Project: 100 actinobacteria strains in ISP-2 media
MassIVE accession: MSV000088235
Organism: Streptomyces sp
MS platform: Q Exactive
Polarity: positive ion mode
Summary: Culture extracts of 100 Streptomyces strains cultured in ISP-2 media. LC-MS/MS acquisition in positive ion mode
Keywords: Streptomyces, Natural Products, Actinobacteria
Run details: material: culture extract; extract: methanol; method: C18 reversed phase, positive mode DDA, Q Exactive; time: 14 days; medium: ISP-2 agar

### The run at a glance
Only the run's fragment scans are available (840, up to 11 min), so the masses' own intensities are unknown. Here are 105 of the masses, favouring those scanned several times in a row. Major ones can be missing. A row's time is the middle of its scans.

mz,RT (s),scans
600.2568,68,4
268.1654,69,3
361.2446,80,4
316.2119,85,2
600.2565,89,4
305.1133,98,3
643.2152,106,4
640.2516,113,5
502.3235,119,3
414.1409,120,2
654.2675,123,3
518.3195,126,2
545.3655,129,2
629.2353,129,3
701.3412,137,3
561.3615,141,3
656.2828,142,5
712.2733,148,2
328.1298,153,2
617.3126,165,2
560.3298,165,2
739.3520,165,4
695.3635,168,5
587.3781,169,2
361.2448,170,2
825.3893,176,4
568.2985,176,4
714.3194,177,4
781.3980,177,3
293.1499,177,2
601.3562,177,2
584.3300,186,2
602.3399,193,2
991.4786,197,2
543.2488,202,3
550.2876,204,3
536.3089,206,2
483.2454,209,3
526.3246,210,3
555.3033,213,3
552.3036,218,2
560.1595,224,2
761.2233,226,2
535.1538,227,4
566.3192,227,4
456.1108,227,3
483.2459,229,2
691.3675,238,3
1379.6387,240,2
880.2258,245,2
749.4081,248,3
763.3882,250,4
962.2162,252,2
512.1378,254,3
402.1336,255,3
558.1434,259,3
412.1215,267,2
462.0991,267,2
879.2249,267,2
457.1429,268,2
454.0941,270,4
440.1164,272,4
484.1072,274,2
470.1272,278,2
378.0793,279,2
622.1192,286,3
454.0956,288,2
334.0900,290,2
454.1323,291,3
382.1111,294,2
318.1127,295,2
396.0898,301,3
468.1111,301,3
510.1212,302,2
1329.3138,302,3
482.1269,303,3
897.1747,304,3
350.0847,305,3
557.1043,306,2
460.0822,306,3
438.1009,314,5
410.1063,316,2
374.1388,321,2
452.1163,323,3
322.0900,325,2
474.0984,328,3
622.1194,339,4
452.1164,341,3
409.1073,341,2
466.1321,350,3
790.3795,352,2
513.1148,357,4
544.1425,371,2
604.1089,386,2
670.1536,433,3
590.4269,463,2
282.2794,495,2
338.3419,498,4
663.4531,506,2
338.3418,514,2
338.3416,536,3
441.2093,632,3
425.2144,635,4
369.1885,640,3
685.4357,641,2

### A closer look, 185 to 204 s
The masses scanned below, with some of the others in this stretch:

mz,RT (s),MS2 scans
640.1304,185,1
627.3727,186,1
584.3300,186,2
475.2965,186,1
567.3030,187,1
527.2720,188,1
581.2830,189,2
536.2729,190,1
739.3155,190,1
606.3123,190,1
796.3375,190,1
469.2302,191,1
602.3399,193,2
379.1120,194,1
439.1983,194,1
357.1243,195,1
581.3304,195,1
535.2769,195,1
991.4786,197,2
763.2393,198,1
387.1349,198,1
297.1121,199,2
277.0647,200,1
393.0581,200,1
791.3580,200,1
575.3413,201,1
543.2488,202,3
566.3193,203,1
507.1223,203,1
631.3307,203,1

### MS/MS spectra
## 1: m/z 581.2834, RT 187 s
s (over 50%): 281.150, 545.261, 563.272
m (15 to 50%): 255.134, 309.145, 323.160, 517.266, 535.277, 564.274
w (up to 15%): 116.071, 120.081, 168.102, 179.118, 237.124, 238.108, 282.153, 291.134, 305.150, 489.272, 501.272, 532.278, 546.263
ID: Neutral losses: H2O to 563.272. By mass alone: 168.102 C9H14NO2+, 120.081 C8H10N+, 116.071 C5H10NO2+. Formula candidates: C27H41N4O10+ 0.09.

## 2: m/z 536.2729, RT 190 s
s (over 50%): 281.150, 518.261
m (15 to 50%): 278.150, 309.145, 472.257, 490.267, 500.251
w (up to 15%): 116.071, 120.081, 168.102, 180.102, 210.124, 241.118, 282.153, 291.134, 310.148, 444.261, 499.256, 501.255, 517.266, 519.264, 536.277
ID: Neutral losses: H2O to 518.261, 2 H2O to 500.251, CH2O2 to 490.267, CH2O2 + H2O to 472.257. By mass alone: 168.102 C9H14NO2+.

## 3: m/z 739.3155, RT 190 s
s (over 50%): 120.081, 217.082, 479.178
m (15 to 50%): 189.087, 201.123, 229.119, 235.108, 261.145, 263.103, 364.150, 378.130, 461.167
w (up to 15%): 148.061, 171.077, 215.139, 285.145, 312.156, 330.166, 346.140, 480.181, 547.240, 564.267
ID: C32H47N6O14+; most likely C32H46N6O14 as [M+H]+. No structure assigned. Class: Polypeptides.
Annotated peaks:
461.167 C21H25N4O8+
378.130 C17H20N3O7+
364.150 C17H22N3O6+
346.140 C17H20N3O5+
330.166 C14H24N3O6+
312.156 C14H22N3O5+
285.145 C13H21N2O5+
263.103 C13H15N2O4+
261.145 C11H21N2O5+
235.108 C12H15N2O3+
229.119 C10H17N2O4+
217.082 C8H13N2O5+
215.139 C10H19N2O3+
201.123 C9H17N2O3+
189.087 C7H13N2O4+
171.077 C7H11N2O3+
148.061 C5H10NO4+
120.081 C8H10N+

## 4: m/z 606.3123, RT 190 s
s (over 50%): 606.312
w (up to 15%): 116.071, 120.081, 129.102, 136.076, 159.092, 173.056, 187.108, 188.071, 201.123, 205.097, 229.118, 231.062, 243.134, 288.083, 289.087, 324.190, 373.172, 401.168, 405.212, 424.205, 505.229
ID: Best ion formula, uncertain: C27H45N5NaO9+. This ion alone may not settle the call.
Annotated peaks:
606.312 C27H45N5NaO9+ precursor
505.229 C24H33N4O8+
373.172 C15H25N4O7+
324.190 C14H27N3NaO4+
288.083 C10H14N3O7+
243.134 C11H19N2O4+
231.062 C8H11N2O6+
229.118 C10H17N2O4+
205.097 C11H13N2O2+
201.123 C9H17N2O3+
188.071 C11H10NO2+
187.108 C8H15N2O3+
173.056 C6H9N2O4+
159.092 C10H11N2+
136.076 C8H10NO+
129.102 C6H13N2O+
120.081 C8H10N+
116.071 C5H10NO2+

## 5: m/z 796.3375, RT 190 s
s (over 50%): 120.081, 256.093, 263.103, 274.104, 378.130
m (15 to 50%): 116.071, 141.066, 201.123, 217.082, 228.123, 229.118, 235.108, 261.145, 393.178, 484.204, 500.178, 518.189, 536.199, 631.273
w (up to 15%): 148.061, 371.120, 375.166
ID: By mass alone: 148.061 C5H10NO4+, 141.066 C6H9N2O2+, 120.081 C8H10N+, 116.071 C5H10NO2+. Commonly read as 120.081 (phenylalanine immonium), though other structures fit.

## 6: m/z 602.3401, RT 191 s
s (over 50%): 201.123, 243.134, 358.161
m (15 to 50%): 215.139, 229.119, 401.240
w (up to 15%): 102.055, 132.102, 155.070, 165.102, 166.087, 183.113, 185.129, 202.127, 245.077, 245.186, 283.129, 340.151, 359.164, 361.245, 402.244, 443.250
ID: C27H48N5O10+; most likely C27H47N5O10 as [M+H]+. No structure assigned.
Annotated peaks:
443.250 C20H35N4O7+
401.240 C18H33N4O6+
361.245 C16H33N4O5+
358.161 C15H24N3O7+
340.151 C15H22N3O6+
283.129 C13H19N2O5+
245.186 C12H25N2O3+
245.077 C9H13N2O6+
243.134 C11H19N2O4+
229.119 C10H17N2O4+
215.139 C10H19N2O3+
201.123 C9H17N2O3+
185.129 C9H17N2O2+
183.113 C9H15N2O2+
166.087 C9H12NO2+
165.102 C9H13N2O+
155.070 C8H11O3+
132.102 C6H14NO2+
102.055 C4H8NO2+

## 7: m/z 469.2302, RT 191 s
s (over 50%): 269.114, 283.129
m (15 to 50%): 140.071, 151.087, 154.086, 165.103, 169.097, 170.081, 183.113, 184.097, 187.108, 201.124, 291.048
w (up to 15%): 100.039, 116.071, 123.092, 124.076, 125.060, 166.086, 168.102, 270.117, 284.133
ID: By mass alone: 170.081 C8H12NO3+, 169.097 C8H13N2O2+, 168.102 C9H14NO2+, 166.086 C9H12NO2+, 165.103 C9H13N2O+, 154.086 C8H12NO2+, 151.087 C8H11N2O+, 140.071 C7H10NO2+, 125.060 C7H9O2+, 124.076 C7H10NO+, 123.092 C7H11N2+, 116.071 C5H10NO2+, 100.039 C4H6NO2+.

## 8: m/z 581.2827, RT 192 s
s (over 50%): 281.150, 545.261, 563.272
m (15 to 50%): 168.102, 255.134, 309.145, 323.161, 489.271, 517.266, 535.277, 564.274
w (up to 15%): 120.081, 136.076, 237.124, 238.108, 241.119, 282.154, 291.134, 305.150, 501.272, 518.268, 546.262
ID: Neutral losses: H2O to 563.272, 2 H2O to 545.261, CH2O2 to 535.277, CH2O2 + H2O to 517.266. By mass alone: 168.102 C9H14NO2+, 136.076 C8H10NO+, 120.081 C8H10N+. Formula candidates: C27H41N4O10+ 0.36.

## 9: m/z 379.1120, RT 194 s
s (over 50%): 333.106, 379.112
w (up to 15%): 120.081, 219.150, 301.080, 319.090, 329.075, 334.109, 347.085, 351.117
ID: Neutral losses: CO to 351.117, CH2O2 to 333.106. Formula candidates: C21H19N2O3S+ 0.24.

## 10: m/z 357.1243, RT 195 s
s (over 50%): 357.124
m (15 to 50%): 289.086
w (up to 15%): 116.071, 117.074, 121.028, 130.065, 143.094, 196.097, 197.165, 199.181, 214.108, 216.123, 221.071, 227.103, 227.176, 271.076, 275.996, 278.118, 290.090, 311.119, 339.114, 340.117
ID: Neutral losses: H2O to 339.114. By mass alone: 116.071 C5H10NO2+. Formula candidates: C19H18FN2O4+ 0.49; C22H17N2O3+ 0.48.

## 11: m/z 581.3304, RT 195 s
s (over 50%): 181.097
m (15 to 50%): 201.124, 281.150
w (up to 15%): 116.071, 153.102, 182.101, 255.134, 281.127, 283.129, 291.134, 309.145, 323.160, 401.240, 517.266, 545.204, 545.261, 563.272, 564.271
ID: By mass alone: 153.102 C8H13N2O+. Formula candidates: C27H45N6O8+ 0.11.

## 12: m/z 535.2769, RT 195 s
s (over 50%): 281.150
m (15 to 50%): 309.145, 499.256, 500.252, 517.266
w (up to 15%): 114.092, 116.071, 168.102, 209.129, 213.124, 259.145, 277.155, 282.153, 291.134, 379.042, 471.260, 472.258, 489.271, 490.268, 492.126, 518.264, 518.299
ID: Best ion formula, uncertain: C26H39N4O8+.
Annotated peaks:
517.266 C26H37N4O7+
499.256 C26H35N4O6+
489.271 C25H37N4O6+
471.260 C25H35N4O5+
309.145 C15H21N2O5+
291.134 C15H19N2O4+
281.150 C14H21N2O4+
277.155 C15H21N2O3+
259.145 C15H19N2O2+
213.124 C10H17N2O3+
209.129 C11H17N2O2+
168.102 C9H14NO2+

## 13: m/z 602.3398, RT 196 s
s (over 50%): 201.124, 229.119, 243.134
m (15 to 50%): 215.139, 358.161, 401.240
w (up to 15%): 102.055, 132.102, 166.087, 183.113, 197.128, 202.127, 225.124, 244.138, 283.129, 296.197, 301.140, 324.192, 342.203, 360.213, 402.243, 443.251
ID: C27H48N5O10+; most likely C27H47N5O10 as [M+H]+. No structure assigned.
Annotated peaks:
443.251 C20H35N4O7+
401.240 C18H33N4O6+
360.213 C16H30N3O6+
358.161 C15H24N3O7+
342.203 C16H28N3O5+
324.192 C16H26N3O4+
301.140 C13H21N2O6+
296.197 C15H26N3O3+
283.129 C13H19N2O5+
243.134 C11H19N2O4+
229.119 C10H17N2O4+
225.124 C11H17N2O3+
215.139 C10H19N2O3+
201.124 C9H17N2O3+
197.128 C10H17N2O2+
183.113 C9H15N2O2+
166.087 C9H12NO2+
132.102 C6H14NO2+
102.055 C4H8NO2+

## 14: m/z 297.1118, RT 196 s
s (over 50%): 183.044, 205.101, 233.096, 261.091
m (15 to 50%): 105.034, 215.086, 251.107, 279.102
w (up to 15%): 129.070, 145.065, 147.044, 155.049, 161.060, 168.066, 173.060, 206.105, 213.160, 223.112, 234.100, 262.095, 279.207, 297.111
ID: The ion is C18H17O4+.
Annotated peaks:
297.111 C18H17O4+ precursor
279.102 C18H15O3+
261.091 C18H13O2+
251.107 C17H15O2+
233.096 C17H13O+
223.112 C16H15O+
215.086 C17H11+
205.101 C16H13+
183.044 C12H7O2+
173.060 C11H9O2+
161.060 C10H9O2+
155.049 C11H7O+
147.044 C9H7O2+
145.065 C10H9O+
129.070 C10H9+
105.034 C7H5O+

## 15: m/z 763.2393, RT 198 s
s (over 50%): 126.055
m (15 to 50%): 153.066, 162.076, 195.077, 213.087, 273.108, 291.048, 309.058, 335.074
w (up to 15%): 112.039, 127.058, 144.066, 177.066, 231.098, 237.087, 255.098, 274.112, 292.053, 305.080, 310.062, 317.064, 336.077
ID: By mass alone: 162.076 C6H12NO4+, 153.066 C7H9N2O2+, 144.066 C6H10NO3+, 126.055 C6H8NO2+, 112.039 C5H6NO2+.

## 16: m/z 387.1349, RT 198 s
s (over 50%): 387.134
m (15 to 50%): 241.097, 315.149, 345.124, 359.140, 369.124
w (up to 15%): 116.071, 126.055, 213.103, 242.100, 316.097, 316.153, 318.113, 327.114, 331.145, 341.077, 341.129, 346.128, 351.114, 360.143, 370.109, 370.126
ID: Neutral losses: H2O to 369.124, CO to 359.140, C2H2O to 345.124. Formula candidates: C20H20FN2O5+ 0.61; C23H19N2O4+ 0.35. Top candidate: [M+H]+ of C20H19FN2O5. Under C20H20FN2O5+: assigned ions: 370.109 C20H17FNO5+, 369.124 C20H18FN2O4+, 359.140 C19H20FN2O4+, 351.114 C20H16FN2O3+, 345.124 C18H18FN2O4+, 341.129 C19H18FN2O3+, 331.145 C18H20FN2O3+, 327.114 C18H16FN2O3+, 318.113 C20H16NO3+, 316.097 C20H14NO3+, 241.097 C14H13N2O2+, 126.055 C6H8NO2+, 116.071 C5H10NO2+.

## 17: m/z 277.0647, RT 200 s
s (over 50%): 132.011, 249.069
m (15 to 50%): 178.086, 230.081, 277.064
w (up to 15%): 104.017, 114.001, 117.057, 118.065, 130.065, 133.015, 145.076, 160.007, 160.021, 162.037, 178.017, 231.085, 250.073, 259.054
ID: C13H13N2O3S+; most likely C13H12N2O3S as [M+H]+. No structure assigned.
Annotated peaks:
277.064 C13H13N2O3S+ precursor
249.069 C12H13N2O2S+
230.081 C13H12NO3+
178.086 C10H12NO2+
162.037 C9H8NS+
160.007 C5H6NO3S+
132.011 C4H6NO2S+
130.065 C9H8N+
118.065 C8H8N+
114.001 C4H4NOS+
Ranked candidates for C13H12N2O3S [M+H]+:
9% O=C(O)C1CSC(c2c[nH]c3ccccc23)C(=O)N1 (in silico)
4% O=C(O)C1CSC(=O)C(c2c[nH]c3ccccc23)N1 (in silico)
87% none of these

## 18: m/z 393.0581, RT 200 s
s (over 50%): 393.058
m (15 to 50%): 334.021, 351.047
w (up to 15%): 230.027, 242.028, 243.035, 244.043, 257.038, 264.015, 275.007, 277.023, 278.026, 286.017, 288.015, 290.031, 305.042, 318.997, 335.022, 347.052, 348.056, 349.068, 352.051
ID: Neutral losses: C2H2O to 351.047, CO2 to 349.068, CH2O2 to 347.052. Formula candidates: C17H17N2O5S2+ 0.23.

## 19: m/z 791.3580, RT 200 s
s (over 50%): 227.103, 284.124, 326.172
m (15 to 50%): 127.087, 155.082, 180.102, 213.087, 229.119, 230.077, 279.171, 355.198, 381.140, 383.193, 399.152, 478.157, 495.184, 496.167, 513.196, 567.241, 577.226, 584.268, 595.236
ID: By mass alone: 155.082 C7H11N2O2+, 127.087 C6H11N2O+.

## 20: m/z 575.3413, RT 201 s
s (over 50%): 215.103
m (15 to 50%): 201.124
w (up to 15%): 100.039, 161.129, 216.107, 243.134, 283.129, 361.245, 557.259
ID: C25H47N6O9+; most likely C25H46N6O9 as [M+H]+. No structure assigned.
Annotated peaks:
361.245 C16H33N4O5+
243.134 C11H19N2O4+
215.103 C9H15N2O4+
201.124 C9H17N2O3+
161.129 C7H17N2O2+
100.039 C4H6NO2+

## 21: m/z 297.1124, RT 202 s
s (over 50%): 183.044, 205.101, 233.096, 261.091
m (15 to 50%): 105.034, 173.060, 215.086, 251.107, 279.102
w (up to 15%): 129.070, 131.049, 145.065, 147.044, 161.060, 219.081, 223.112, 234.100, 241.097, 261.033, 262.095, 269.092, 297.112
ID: The ion is C18H17O4+.
Annotated peaks:
297.112 C18H17O4+ precursor
279.102 C18H15O3+
261.091 C18H13O2+
251.107 C17H15O2+
233.096 C17H13O+
223.112 C16H15O+
219.081 C16H11O+
215.086 C17H11+
205.101 C16H13+
183.044 C12H7O2+
173.060 C11H9O2+
161.060 C10H9O2+
147.044 C9H7O2+
145.065 C10H9O+
131.049 C9H7O+
129.070 C10H9+
105.034 C7H5O+

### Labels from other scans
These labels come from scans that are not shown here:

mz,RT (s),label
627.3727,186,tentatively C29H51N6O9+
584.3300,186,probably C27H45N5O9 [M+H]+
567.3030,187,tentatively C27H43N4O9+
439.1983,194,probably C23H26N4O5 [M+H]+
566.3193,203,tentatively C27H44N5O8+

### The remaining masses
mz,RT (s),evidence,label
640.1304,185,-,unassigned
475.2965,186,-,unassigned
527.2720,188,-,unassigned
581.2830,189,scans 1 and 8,unassigned
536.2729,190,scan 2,unassigned
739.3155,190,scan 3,probably C32H46N6O14 [M+H]+
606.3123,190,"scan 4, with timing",probably [M+Na]+ of the molecule that gives 584.3300 (C27H45N5O9)
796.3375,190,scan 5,unassigned
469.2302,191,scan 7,unassigned
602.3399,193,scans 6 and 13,probably C27H47N5O10 [M+H]+
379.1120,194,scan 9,unassigned
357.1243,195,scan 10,unassigned
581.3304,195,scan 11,unassigned
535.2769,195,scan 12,tentatively C26H39N4O8+
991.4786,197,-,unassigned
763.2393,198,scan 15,unassigned
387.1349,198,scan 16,unassigned
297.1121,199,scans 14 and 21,C18H17O4+
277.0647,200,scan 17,probably C13H12N2O3S [M+H]+
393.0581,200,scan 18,unassigned
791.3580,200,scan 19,unassigned
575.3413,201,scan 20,probably C25H46N6O9 [M+H]+
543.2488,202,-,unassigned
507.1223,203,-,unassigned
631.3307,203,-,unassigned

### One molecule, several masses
- At 186 s, 2 masses probably come from one molecule, C27H45N5O9: 584.3300 [M+H]+ and 606.3123 [M+Na]+.